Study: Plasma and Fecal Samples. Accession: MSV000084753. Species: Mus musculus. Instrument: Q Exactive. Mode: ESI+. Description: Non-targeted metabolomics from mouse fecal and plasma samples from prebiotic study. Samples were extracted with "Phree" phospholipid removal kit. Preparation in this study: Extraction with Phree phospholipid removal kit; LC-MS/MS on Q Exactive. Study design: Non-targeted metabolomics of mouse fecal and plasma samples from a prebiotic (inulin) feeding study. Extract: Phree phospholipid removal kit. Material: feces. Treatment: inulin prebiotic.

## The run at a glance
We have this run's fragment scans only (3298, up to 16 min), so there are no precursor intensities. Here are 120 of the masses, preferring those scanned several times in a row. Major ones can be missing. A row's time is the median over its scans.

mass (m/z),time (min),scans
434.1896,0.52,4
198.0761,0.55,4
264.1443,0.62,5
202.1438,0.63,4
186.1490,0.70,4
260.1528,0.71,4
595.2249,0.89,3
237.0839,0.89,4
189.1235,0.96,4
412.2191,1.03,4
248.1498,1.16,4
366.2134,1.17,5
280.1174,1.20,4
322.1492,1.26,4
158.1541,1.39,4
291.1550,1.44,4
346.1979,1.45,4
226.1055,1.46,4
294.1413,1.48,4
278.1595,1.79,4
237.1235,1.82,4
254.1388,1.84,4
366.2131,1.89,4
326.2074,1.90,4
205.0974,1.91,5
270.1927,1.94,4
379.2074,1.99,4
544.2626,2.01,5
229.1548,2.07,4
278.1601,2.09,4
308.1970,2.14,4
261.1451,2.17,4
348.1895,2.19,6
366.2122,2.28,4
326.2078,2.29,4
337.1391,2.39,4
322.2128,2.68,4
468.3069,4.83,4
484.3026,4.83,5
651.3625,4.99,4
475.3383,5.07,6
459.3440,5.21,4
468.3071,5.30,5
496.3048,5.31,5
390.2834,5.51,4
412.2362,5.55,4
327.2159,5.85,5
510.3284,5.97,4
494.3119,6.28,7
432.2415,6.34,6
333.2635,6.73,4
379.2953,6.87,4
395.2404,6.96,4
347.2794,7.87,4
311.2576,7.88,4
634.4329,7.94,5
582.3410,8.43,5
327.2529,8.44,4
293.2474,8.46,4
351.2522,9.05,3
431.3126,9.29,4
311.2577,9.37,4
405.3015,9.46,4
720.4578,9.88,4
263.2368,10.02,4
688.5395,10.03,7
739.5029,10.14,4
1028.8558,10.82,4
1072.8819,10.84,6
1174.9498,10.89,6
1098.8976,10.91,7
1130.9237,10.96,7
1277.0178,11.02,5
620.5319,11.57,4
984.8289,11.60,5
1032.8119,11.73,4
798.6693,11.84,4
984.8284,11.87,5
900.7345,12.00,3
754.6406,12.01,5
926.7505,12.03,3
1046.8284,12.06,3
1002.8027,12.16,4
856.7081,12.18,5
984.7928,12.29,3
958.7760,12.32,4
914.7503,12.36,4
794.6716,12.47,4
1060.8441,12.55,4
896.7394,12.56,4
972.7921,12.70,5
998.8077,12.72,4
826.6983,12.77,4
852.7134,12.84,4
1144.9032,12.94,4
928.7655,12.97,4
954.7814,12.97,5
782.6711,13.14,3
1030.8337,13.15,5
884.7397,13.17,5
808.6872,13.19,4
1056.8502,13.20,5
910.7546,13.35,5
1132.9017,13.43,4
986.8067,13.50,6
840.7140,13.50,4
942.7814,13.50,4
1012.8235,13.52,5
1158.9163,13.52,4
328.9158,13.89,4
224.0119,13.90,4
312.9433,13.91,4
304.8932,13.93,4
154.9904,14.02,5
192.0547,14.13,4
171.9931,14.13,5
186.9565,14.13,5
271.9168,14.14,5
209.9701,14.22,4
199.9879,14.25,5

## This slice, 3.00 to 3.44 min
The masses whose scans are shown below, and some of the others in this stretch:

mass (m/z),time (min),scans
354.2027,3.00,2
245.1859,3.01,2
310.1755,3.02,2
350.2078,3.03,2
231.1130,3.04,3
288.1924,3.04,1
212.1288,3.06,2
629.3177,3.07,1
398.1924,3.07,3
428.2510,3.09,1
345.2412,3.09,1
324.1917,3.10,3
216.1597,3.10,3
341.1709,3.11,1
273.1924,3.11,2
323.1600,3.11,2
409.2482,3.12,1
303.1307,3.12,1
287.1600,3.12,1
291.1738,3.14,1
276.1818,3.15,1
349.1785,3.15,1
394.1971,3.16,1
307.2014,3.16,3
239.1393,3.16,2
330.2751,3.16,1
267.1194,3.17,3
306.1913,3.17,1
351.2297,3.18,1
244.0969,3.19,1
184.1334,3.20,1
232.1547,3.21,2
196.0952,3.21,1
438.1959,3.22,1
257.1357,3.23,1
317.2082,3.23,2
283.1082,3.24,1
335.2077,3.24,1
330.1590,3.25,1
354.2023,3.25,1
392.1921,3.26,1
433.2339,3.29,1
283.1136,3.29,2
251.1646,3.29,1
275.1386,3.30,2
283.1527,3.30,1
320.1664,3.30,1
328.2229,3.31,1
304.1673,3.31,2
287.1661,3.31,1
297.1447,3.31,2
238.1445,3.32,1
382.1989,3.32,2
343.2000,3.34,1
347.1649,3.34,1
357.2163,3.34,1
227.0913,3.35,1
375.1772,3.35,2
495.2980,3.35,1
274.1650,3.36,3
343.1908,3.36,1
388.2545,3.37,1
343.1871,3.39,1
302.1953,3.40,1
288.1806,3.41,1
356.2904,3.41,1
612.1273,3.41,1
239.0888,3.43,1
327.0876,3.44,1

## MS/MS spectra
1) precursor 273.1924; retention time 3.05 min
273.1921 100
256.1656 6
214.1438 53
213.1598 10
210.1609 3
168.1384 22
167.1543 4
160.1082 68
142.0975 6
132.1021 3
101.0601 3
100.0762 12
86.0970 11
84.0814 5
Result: C12H25N4O3+; most likely C12H24N4O3 as [M+H]+. No structure assigned. (p = 0.97).
Possible structures for C12H24N4O3 [M+H]+ (probability):
- CCC(C)C(NC(=O)CCCCNC(=N)N)C(=O)O (in silico): 18%
- CC(C)CC(NC(=O)CCCCNC(=N)N)C(=O)O (in silico): 4%
- not listed: 78%
Fragment ions:
- 84.0814: C5H10N+
- 86.0970: C5H12N+
- 100.0762: C5H10NO+
- 132.1021: C6H14NO2+
- 142.0975: C6H12N3O+
- 160.1082: C6H14N3O2+
- 167.1543: C10H19N2+
- 168.1384: C10H18NO+
- 210.1609: C11H20N3O+ (loss of CH5NO2)
- 213.1598: C11H21N2O2+ (loss of CH4N2O)
- 214.1438: C11H20NO3+ (loss of CH5N3)
- 256.1656: C12H22N3O3+ (loss of NH3)
- 273.1921: C12H25N4O3+ precursor

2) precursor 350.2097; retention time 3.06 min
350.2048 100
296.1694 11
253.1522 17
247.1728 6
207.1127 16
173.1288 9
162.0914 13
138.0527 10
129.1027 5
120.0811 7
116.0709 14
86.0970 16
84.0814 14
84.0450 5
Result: Small ions: 173.1288 C8H17N2O2+, 129.1027 C6H13N2O+, 120.0811 C8H10N+, 116.0709 C5H10NO2+, 86.0970 C5H12N+, 84.0814 C5H10N+, 84.0450 C4H6NO+. Possible markers: 120.0811 (phenylalanine immonium), 86.0970 (leucine or isoleucine immonium), 84.0814 (lysine or pipecolate immonium).

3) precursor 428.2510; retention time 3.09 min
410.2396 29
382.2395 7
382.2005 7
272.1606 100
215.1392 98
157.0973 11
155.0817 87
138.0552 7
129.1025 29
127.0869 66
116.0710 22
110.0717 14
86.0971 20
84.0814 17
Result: C19H34N5O6+; most likely C19H33N5O6 as [M+H]+. No structure assigned. (p = 0.97).
Possible structures for C19H33N5O6 [M+H]+ (probability):
- CC(C)C(NC(=O)C1CCCN1C(=O)CNC(=O)C(NC(=O)CN)C(C)C)C(=O)O (in silico): 19%
- not listed: 81%
Fragment ions:
- 84.0814: C5H10N+
- 86.0971: C5H12N+
- 110.0717: C5H8N3+
- 116.0710: C5H10NO2+
- 127.0869: C6H11N2O+
- 129.1025: C6H13N2O+
- 138.0552: C7H8NO2+
- 155.0817: C7H11N2O2+
- 157.0973: C7H13N2O2+
- 215.1392: C10H19N2O3+
- 272.1606: C12H22N3O4+
- 410.2396: C19H32N5O5+ (loss of H2O)

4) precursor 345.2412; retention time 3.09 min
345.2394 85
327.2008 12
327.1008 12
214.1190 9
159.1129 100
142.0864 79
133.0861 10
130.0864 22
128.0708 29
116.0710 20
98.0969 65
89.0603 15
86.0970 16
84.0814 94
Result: Small ions: 142.0864 C7H12NO2+, 133.0861 C6H13O3+, 130.0864 C6H12NO2+, 128.0708 C6H10NO2+, 116.0710 C5H10NO2+, 98.0969 C6H12N+, 89.0603 C4H9O2+, 86.0970 C5H12N+, 84.0814 C5H10N+. Possible markers: 89.0603 (polyethylene glycol unit), 86.0970 (leucine or isoleucine immonium), 84.0814 (lysine or pipecolate immonium).

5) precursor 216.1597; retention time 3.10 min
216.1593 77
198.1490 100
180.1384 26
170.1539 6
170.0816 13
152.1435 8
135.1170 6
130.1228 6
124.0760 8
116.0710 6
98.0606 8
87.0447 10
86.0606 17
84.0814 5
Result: Composition C11H22NO3+; not identified further. (p = 1.00).
Fragment ions:
- 84.0814: C5H10N+
- 86.0606: C4H8NO+
- 87.0447: C4H7O2+
- 98.0606: C5H8NO+
- 116.0710: C5H10NO2+
- 130.1228: C7H16NO+ (loss of C4H6O2)
- 135.1170: C10H15+
- 152.1435: C10H18N+ (loss of CH2O2 + H2O)
- 170.1539: C10H20NO+ (loss of CH2O2)
- 180.1384: C11H18NO+ (loss of 2 H2O)
- 198.1490: C11H20NO2+ (loss of H2O)
- 216.1593: C11H22NO3+ precursor

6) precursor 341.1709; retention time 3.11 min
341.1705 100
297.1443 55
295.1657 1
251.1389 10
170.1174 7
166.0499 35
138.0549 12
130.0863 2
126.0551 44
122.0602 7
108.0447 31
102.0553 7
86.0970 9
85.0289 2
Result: Best ion formula, uncertain: C16H25N2O6+. Possibly formed in the source. (p = 0.85).
Fragment ions:
- 86.0970: C5H12N+
- 102.0553: C4H8NO2+
- 108.0447: C6H6NO+
- 122.0602: C7H8NO+
- 126.0551: C6H8NO2+
- 138.0549: C7H8NO2+
- 166.0499: C8H8NO3+
- 170.1174: C9H16NO2+
- 251.1389: C13H19N2O3+ (loss of C3H6O3)
- 297.1443: C14H21N2O5+ (loss of C2H4O)
- 341.1705: C16H25N2O6+ precursor

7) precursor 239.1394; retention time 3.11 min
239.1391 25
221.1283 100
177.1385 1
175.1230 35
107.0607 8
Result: C12H19N2O3+; most likely C12H18N2O3 as [M+H]+. No structure assigned. (p = 0.95).
Fragment ions:
- 107.0607: C6H7N2+
- 175.1230: C11H15N2+ (loss of CH2O2 + H2O)
- 221.1283: C12H17N2O2+ (loss of H2O)
- 239.1391: C12H19N2O3+ precursor

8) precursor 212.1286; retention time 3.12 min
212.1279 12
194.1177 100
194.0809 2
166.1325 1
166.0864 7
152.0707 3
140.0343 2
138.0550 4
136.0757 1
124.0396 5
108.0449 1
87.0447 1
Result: C11H18NO3+; most likely C11H17NO3 as [M+H]+. No structure assigned. (p = 0.95).
Possible structures for C11H17NO3 [M+H]+ (probability):
- isoproterenol, CC(C)NCC(O)c1ccc(O)c(O)c1: 16%
- not listed: 84%
Fragment ions:
- 124.0396: C6H6NO2+ (loss of C5H12O)
- 138.0550: C7H8NO2+ (loss of C4H10O)
- 166.0864: C9H12NO2+ (loss of C2H6O)
- 194.1177: C11H16NO2+ (loss of H2O)
- 212.1279: C11H18NO3+ precursor

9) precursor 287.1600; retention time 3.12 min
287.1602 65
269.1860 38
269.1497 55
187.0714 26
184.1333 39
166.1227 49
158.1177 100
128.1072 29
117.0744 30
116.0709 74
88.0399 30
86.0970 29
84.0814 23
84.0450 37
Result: Composition C13H23N2O5+; not identified further. (p = 0.96).
Fragment ions:
- 84.0450: C4H6NO+
- 84.0814: C5H10N+
- 86.0970: C5H12N+
- 88.0399: C3H6NO2+
- 116.0709: C5H10NO2+
- 128.1072: C7H14NO+
- 158.1177: C8H16NO2+
- 166.1227: C10H16NO+
- 184.1333: C10H18NO2+
- 187.0714: C7H11N2O4+
- 269.1497: C13H21N2O4+ (loss of H2O)
- 287.1602: C13H23N2O5+ precursor

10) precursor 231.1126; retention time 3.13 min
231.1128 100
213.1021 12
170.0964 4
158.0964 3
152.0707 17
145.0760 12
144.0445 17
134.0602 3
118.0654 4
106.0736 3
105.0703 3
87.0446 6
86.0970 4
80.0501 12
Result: Composition C13H15N2O2+; not identified further. (p = 0.99).
Fragment ions:
- 80.0501: C5H6N+
- 87.0446: C4H7O2+
- 105.0703: C8H9+
- 118.0654: C8H8N+
- 134.0602: C8H8NO+ (loss of C5H7NO)
- 144.0445: C9H6NO+ (loss of C4H9NO)
- 145.0760: C9H9N2+ (loss of C4H6O2)
- 152.0707: C8H10NO2+ (loss of C5H5N)
- 158.0964: C11H12N+ (loss of C2H3NO2)
- 170.0964: C12H12N+ (loss of CH3NO2)
- 213.1021: C13H13N2O+ (loss of H2O)
- 231.1128: C13H15N2O2+ precursor

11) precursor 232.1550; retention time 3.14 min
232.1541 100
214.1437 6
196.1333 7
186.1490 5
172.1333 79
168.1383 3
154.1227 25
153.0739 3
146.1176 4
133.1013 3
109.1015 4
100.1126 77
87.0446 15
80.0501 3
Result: Composition C11H22NO4+; not identified further. Possibly formed in the source. (p = 0.99).
Fragment ions:
- 87.0446: C4H7O2+
- 100.1126: C6H14N+
- 109.1015: C8H13+
- 146.1176: C7H16NO2+ (loss of C4H6O2)
- 154.1227: C9H16NO+ (loss of C2H6O3)
- 168.1383: C10H18NO+ (loss of CH2O2 + H2O)
- 172.1333: C9H18NO2+ (loss of C2H4O2)
- 186.1490: C10H20NO2+ (loss of CH2O2)
- 196.1333: C11H18NO2+ (loss of 2 H2O)
- 214.1437: C11H20NO3+ (loss of H2O)
- 232.1541: C11H22NO4+ precursor

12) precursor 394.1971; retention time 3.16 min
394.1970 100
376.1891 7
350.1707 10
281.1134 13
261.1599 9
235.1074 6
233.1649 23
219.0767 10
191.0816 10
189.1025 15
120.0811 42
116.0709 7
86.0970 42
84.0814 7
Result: C19H28N3O6+; most likely C19H27N3O6 as [M+H]+. No structure assigned. (p = 0.91).
Possible structures for C19H27N3O6 [M+H]+ (probability):
- Leu-Phe-Asp, CC(C)CC(N)C(=O)NC(Cc1ccccc1)C(=O)NC(CC(=O)O)C(=O)O: 9%
- CC(C)CC(N)C(=O)N(C(=O)C(N)Cc1ccccc1)C(CC(=O)O)C(=O)O: 3%
- not listed: 88%
Fragment ions:
- 84.0814: C5H10N+
- 86.0970: C5H12N+
- 116.0709: C5H10NO2+
- 120.0811: C8H10N+
- 189.1025: C11H13N2O+
- 191.0816: C10H11N2O2+
- 219.0767: C11H11N2O3+
- 233.1649: C14H21N2O+
- 235.1074: C12H15N2O3+
- 261.1599: C15H21N2O2+
- 281.1134: C13H17N2O5+
- 350.1707: C17H24N3O5+ (loss of C2H4O)
- 394.1970: C19H28N3O6+ precursor

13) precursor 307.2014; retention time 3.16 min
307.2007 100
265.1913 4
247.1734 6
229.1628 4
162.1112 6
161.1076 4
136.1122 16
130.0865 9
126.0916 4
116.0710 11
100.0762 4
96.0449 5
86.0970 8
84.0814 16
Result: Ion C17H27N2O3+; neutral C17H26N2O3, RDBE 6; structure open.
Fragment ions:
- 84.0814: C5H10N+
- 86.0970: C5H12N+
- 96.0449: C5H6NO+
- 100.0762: C5H10NO+
- 116.0710: C5H10NO2+
- 126.0916: C7H12NO+
- 130.0865: C6H12NO2+
- 136.1122: C9H14N+
- 161.1076: C10H13N2+
- 265.1913: C15H25N2O2+ (loss of C2H2O)
- 307.2007: C17H27N2O3+ precursor

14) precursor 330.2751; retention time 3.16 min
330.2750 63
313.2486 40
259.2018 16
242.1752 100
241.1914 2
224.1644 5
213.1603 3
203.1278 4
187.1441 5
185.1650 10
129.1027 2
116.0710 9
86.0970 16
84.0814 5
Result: C17H36N3O3+; most likely C17H35N3O3 as [M+H]+. No structure assigned. (p = 0.87).
Possible structures for C17H35N3O3 [M+H]+ (probability):
- NCCCCNCCCNC(=O)CCCCCCCCC(=O)O (in silico): 12%
- NCCCNCCCCNC(=O)CCCCCCCCC(=O)O (in silico): 7%
- not listed: 81%
Fragment ions:
- 84.0814: C5H10N+
- 86.0970: C5H12N+
- 116.0710: C5H10NO2+
- 185.1650: C10H21N2O+
- 187.1441: C9H19N2O2+
- 242.1752: C13H24NO3+ (loss of C4H12N2)
- 259.2018: C13H27N2O3+ (loss of C4H9N)
- 313.2486: C17H33N2O3+ (loss of NH3)
- 330.2750: C17H36N3O3+ precursor

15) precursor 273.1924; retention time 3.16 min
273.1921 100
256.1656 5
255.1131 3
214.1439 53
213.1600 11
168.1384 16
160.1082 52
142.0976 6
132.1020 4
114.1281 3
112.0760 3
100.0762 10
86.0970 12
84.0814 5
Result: C12H25N4O3+; most likely C12H24N4O3 as [M+H]+. No structure assigned. (p = 0.95). Class: Carboxylic acids and derivatives.
Possible structures for C12H24N4O3 [M+H]+ (probability):
- CCC(C)C(NC(=O)CCCCNC(=N)N)C(=O)O (in silico): 18%
- CC(C)CC(NC(=O)CCCCNC(=N)N)C(=O)O (in silico): 4%
- not listed: 78%
Fragment ions:
- 84.0814: C5H10N+
- 86.0970: C5H12N+
- 100.0762: C5H10NO+
- 112.0760: C6H10NO+
- 114.1281: C7H16N+
- 132.1020: C6H14NO2+
- 142.0976: C6H12N3O+
- 160.1082: C6H14N3O2+
- 168.1384: C10H18NO+
- 213.1600: C11H21N2O2+ (loss of CH4N2O)
- 214.1439: C11H20NO3+ (loss of CH5N3)
- 256.1656: C12H22N3O3+ (loss of NH3)
- 273.1921: C12H25N4O3+ precursor

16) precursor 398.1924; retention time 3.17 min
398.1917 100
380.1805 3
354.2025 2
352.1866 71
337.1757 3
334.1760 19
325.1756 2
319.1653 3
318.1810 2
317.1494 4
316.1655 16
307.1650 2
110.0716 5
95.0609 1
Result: Best ion formula, uncertain: C18H28N3O7+. (p = 0.64).
Fragment ions:
- 110.0716: C5H8N3+
- 316.1655: C17H22N3O3+
- 317.1494: C17H21N2O4+
- 319.1653: C17H23N2O4+ (loss of CH5NO3)
- 334.1760: C17H24N3O4+ (loss of CH2O2 + H2O)
- 337.1757: C17H25N2O5+ (loss of CH3NO2)
- 352.1866: C17H26N3O5+ (loss of CH2O2)
- 398.1917: C18H28N3O7+ precursor

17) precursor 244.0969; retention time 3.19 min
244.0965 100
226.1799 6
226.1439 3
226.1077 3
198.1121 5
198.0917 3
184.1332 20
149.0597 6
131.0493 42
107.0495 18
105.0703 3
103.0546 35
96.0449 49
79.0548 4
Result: Composition C14H14NO3+; not identified further. (p = 0.94).
Fragment ions:
- 79.0548: C6H7+
- 96.0449: C5H6NO+
- 103.0546: C8H7+
- 105.0703: C8H9+
- 107.0495: C7H7O+
- 131.0493: C9H7O+
- 149.0597: C9H9O2+ (loss of C5H5NO)
- 198.0917: C13H12NO+ (loss of CH2O2)
- 244.0965: C14H14NO3+ precursor

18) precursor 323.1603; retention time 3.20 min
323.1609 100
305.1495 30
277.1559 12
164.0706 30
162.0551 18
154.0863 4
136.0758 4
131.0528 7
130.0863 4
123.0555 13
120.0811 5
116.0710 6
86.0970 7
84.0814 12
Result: Best ion formula, uncertain: C16H23N2O5+. (p = 0.74).
Fragment ions:
- 84.0814: C5H10N+
- 86.0970: C5H12N+
- 116.0710: C5H10NO2+
- 120.0811: C8H10N+
- 123.0555: C6H7N2O+
- 130.0863: C6H12NO2+
- 136.0758: C8H10NO+
- 154.0863: C8H12NO2+
- 162.0551: C9H8NO2+
- 164.0706: C9H10NO2+
- 277.1559: C15H21N2O3+ (loss of CH2O2)
- 305.1495: C16H21N2O4+ (loss of H2O)
- 323.1609: C16H23N2O5+ precursor

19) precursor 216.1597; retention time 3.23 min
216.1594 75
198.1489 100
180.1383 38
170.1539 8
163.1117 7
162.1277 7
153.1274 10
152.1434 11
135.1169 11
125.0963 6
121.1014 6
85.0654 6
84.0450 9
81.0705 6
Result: C11H22NO3+; most likely C11H21NO3 as [M+H]+. No structure assigned. (p = 0.91).
Fragment ions:
- 81.0705: C6H9+
- 84.0450: C4H6NO+
- 85.0654: C5H9O+
- 121.1014: C9H13+
- 125.0963: C8H13O+ (loss of C3H9NO2)
- 135.1169: C10H15+
- 152.1434: C10H18N+ (loss of CH2O2 + H2O)
- 153.1274: C10H17O+ (loss of CH5NO2)
- 162.1277: C11H16N+ (loss of 3 H2O)
- 163.1117: C11H15O+ (loss of 2 H2O + NH3)
- 170.1539: C10H20NO+ (loss of CH2O2)
- 180.1383: C11H18NO+ (loss of 2 H2O)
- 198.1489: C11H20NO2+ (loss of H2O)
- 216.1594: C11H22NO3+ precursor

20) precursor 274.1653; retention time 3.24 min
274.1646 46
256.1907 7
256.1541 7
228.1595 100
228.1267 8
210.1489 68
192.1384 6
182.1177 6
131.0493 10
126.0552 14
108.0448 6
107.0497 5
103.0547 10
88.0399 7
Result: C13H24NO5+; most likely C13H23NO5 as [M+H]+. No structure assigned. (p = 0.96).
Fragment ions:
- 88.0399: C3H6NO2+
- 103.0547: C8H7+
- 107.0497: C7H7O+
- 108.0448: C6H6NO+
- 126.0552: C6H8NO2+
- 131.0493: C9H7O+
- 182.1177: C10H16NO2+ (loss of C3H8O3)
- 192.1384: C12H18NO+
- 210.1489: C12H20NO2+ (loss of CH2O2 + H2O)
- 228.1595: C12H22NO3+ (loss of CH2O2)
- 256.1541: C13H22NO4+ (loss of H2O)
- 274.1646: C13H24NO5+ precursor

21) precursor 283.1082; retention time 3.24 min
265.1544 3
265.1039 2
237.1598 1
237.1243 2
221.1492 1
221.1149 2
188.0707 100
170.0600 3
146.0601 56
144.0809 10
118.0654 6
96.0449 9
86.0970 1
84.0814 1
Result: Composition C16H15N2O3+; not identified further. (p = 0.94).
Possible structures for C16H15N2O3 [M]+ (probability):
- O=C(O)C(Cc1c[nH]c2ccccc12)[n+]1cccc(O)c1 (in silico): 23%
- not listed: 77%
Fragment ions:
- 96.0449: C5H6NO+
- 118.0654: C8H8N+
- 144.0809: C10H10N+
- 146.0601: C9H8NO+
- 188.0707: C11H10NO2+ (loss of C5H5NO)

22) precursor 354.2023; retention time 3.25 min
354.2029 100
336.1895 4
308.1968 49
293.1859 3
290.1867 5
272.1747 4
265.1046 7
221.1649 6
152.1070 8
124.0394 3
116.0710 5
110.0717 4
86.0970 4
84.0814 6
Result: C17H28N3O5+; most likely C17H27N3O5 as [M+H]+. No structure assigned. (p = 0.77). Class: Carboxylic acids and derivatives.
Fragment ions:
- 84.0814: C5H10N+
- 86.0970: C5H12N+
- 110.0717: C5H8N3+
- 116.0710: C5H10NO2+
- 124.0394: C6H6NO2+
- 152.1070: C9H14NO+
- 221.1649: C13H21N2O+
- 290.1867: C16H24N3O2+ (loss of CH2O2 + H2O)
- 293.1859: C16H25N2O3+ (loss of CH3NO2)
- 308.1968: C16H26N3O3+ (loss of CH2O2)
- 354.2029: C17H28N3O5+ precursor

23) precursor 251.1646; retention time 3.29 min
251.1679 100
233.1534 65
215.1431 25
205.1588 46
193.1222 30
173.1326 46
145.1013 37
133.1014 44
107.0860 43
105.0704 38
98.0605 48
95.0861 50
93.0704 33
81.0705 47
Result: Mass differences fit H2O to 233.1534, 2 H2O to 215.1431, CH2O2 to 205.1588. Small ions: 173.1326 C13H17+, 145.1013 C11H13+, 133.1014 C10H13+, 107.0860 C8H11+, 105.0704 C8H9+, 95.0861 C7H11+, 93.0704 C7H9+, 81.0705 C6H9+.

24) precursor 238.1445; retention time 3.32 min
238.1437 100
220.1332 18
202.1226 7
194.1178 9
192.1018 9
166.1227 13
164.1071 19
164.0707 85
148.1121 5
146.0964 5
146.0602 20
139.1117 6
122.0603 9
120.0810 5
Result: Candidate ion formulas, none certain: C13H20NO3+ 0.86. Top candidate: [M+H]+ of C13H19NO3. If C13H20NO3+: fragments: 220.1332 C13H18NO2+, 202.1226 C13H16NO+, 194.1178 C11H16NO2+, 192.1018 C11H14NO2+, 166.1227 C10H16NO+, 164.1071 C10H14NO+, 164.0707 C9H10NO2+, 148.1121 C10H14N+, 146.0964 C10H12N+, 139.1117 C9H15O+, 122.0603 C7H8NO+, 120.0810 C8H10N+. Mass differences fit H2O to 220.1332, C2H6O to 192.1018.

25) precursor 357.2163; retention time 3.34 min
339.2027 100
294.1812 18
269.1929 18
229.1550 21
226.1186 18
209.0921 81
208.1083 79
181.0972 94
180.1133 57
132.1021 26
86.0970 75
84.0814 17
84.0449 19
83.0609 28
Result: Small ions: 132.1021 C6H14NO2+, 86.0970 C5H12N+, 84.0814 C5H10N+, 84.0449 C4H6NO+, 83.0609 C4H7N2+. Possible markers: 86.0970 (leucine or isoleucine immonium), 84.0814 (lysine or pipecolate immonium), 84.0449 (glutamate or glutamine fragment).

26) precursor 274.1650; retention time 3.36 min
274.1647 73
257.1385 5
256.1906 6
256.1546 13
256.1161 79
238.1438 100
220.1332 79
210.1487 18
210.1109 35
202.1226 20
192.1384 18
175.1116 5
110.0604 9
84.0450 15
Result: C13H24NO5+; most likely C13H23NO5 as [M+H]+. No structure assigned. (p = 0.97).
Possible structures for C13H23NO5 [M+H]+ (probability):
- NC(CCC(=O)O)C(=O)CCCCCCCC(=O)O (in silico): 15%
- not listed: 85%
Fragment ions:
- 84.0450: C4H6NO+
- 110.0604: C6H8NO+
- 175.1116: C12H15O+
- 192.1384: C12H18NO+
- 202.1226: C13H16NO+
- 210.1487: C12H20NO2+ (loss of CH2O2 + H2O)
- 220.1332: C13H18NO2+ (loss of 3 H2O)
- 238.1438: C13H20NO3+ (loss of 2 H2O)
- 256.1546: C13H22NO4+ (loss of H2O)
- 257.1385: C13H21O5+ (loss of NH3)
- 274.1647: C13H24NO5+ precursor

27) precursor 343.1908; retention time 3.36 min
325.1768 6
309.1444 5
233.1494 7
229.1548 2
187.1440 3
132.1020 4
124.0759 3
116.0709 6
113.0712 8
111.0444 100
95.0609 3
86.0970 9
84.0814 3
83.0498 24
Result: Best ion formula, uncertain: C21H27O4+. (p = 0.66).
Fragment ions:
- 83.0498: C5H7O+
- 111.0444: C6H7O2+

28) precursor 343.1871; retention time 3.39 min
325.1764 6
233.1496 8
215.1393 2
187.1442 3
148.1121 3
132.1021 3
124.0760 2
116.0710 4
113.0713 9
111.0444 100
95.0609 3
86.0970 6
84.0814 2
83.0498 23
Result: Level 3: related to the [M+H]+ ion of a known compound, CC(C)C(NC(=O)CNCc1ccc(CO)o1)C(=O)O, with +C3H6O (+58.0419 Da). Likely C16H26N2O6, observed as [M+H]+. The scaffold is a hypothesis.
Fragment ions:
- 83.0498: C5H7O+
- 111.0444: C6H7O2+
- 187.1442: C9H19N2O2+
- 215.1393: C10H19N2O3+
- 233.1496: C10H21N2O4+
- 325.1764: C16H25N2O5+ (loss of H2O)

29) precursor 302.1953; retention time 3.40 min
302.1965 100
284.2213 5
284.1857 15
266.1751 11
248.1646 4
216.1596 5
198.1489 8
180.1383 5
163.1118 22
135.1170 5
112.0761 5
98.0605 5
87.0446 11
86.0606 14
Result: C15H28NO5+; most likely C15H27NO5 as [M+H]+. No structure assigned. (p = 0.91).
Fragment ions:
- 86.0606: C4H8NO+
- 87.0446: C4H7O2+
- 98.0605: C5H8NO+
- 112.0761: C6H10NO+
- 135.1170: C10H15+
- 163.1118: C11H15O+
- 180.1383: C11H18NO+
- 198.1489: C11H20NO2+
- 216.1596: C11H22NO3+ (loss of C4H6O2)
- 248.1646: C15H22NO2+ (loss of 3 H2O)
- 266.1751: C15H24NO3+ (loss of 2 H2O)
- 284.1857: C15H26NO4+ (loss of H2O)
- 302.1965: C15H28NO5+ precursor

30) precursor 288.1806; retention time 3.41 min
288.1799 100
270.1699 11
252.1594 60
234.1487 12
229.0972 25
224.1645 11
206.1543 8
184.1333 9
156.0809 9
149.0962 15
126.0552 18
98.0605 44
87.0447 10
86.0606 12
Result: C14H26NO5+; most likely C14H25NO5 as [M+H]+. No structure assigned. (p = 0.85).
Fragment ions:
- 86.0606: C4H8NO+
- 87.0447: C4H7O2+
- 98.0605: C5H8NO+
- 126.0552: C6H8NO2+
- 149.0962: C10H13O+
- 156.0809: C11H10N+
- 184.1333: C10H18NO2+
- 206.1543: C13H20NO+
- 224.1645: C13H22NO2+ (loss of CH2O2 + H2O)
- 234.1487: C14H20NO2+ (loss of 3 H2O)
- 252.1594: C14H22NO3+ (loss of 2 H2O)
- 270.1699: C14H24NO4+ (loss of H2O)
- 288.1799: C14H26NO5+ precursor

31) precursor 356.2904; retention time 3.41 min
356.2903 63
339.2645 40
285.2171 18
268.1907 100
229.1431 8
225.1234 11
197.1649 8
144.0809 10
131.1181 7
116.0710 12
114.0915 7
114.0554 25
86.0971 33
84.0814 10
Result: Best ion formula, uncertain: C19H38N3O3+. (p = 0.88).
Fragment ions:
- 84.0814: C5H10N+
- 86.0971: C5H12N+
- 114.0554: C5H8NO2+
- 114.0915: C6H12NO+
- 116.0710: C5H10NO2+
- 131.1181: C6H15N2O+
- 144.0809: C10H10N+
- 197.1649: C11H21N2O+
- 268.1907: C15H26NO3+ (loss of C4H12N2)
- 285.2171: C15H29N2O3+ (loss of C4H9N)
- 339.2645: C19H35N2O3+ (loss of NH3)
- 356.2903: C19H38N3O3+ precursor

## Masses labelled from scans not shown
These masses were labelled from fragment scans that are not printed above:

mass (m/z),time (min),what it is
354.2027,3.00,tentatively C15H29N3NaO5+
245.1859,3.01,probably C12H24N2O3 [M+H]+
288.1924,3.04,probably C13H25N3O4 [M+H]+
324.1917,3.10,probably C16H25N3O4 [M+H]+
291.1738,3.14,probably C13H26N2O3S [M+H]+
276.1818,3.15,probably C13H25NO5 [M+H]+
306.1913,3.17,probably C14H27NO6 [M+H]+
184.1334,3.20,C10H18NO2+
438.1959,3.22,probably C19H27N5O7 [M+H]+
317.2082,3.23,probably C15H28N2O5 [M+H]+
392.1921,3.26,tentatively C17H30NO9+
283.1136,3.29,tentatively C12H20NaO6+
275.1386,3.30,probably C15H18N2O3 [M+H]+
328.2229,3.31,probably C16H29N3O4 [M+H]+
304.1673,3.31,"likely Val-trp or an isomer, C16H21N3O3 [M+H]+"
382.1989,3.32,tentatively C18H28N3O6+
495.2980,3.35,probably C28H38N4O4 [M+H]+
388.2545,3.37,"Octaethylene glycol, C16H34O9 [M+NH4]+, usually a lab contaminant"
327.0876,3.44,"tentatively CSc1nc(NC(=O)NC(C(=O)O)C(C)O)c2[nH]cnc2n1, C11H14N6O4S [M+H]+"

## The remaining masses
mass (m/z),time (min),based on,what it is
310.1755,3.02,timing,probably [M+Na]+ of the molecule that gives 288.1924 (C13H25N3O4)
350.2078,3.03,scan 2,not assigned
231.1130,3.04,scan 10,C13H15N2O2+
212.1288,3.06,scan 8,probably C11H17NO3 [M+H]+
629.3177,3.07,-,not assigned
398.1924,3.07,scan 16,tentatively C18H28N3O7+
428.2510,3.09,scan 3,probably C19H33N5O6 [M+H]+
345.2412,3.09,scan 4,not assigned
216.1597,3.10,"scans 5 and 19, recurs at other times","probably C11H21NO3 [M+H]+ (perhaps background, or a peak's tail)"
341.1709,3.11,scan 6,tentatively C16H25N2O6+
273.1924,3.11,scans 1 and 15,probably C12H24N4O3 [M+H]+
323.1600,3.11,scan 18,tentatively C16H23N2O5+
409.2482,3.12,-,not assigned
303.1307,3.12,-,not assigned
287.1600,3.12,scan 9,C13H23N2O5+
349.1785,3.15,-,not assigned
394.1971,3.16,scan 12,probably C19H27N3O6 [M+H]+
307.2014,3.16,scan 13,C17H27N2O3+
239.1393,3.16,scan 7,probably C12H18N2O3 [M+H]+
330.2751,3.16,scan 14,probably C17H35N3O3 [M+H]+
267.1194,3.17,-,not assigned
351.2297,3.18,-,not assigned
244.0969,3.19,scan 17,C14H14NO3+
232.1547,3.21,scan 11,C11H22NO4+
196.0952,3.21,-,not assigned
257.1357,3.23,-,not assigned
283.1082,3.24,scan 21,C16H15N2O3+
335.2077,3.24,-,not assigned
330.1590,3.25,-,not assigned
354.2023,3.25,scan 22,probably C17H27N3O5 [M+H]+
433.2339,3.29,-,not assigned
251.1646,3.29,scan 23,not assigned
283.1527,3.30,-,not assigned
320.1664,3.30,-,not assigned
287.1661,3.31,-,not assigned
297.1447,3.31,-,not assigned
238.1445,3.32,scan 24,not assigned
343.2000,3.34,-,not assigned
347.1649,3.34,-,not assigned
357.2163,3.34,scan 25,not assigned
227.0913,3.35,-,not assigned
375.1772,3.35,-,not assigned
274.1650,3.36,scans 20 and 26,probably C13H23NO5 [M+H]+
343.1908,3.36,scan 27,tentatively C21H27O4+
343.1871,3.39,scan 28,probably C16H26N2O6 [M+H]+
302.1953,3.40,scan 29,probably C15H27NO5 [M+H]+
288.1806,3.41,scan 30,probably C14H25NO5 [M+H]+
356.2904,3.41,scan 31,tentatively C19H38N3O3+
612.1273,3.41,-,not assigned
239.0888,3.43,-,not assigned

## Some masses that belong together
- At 3.04 min, 2 masses probably come from one molecule, C13H25N3O4: 288.1924 [M+H]+ and 310.1755 [M+Na]+.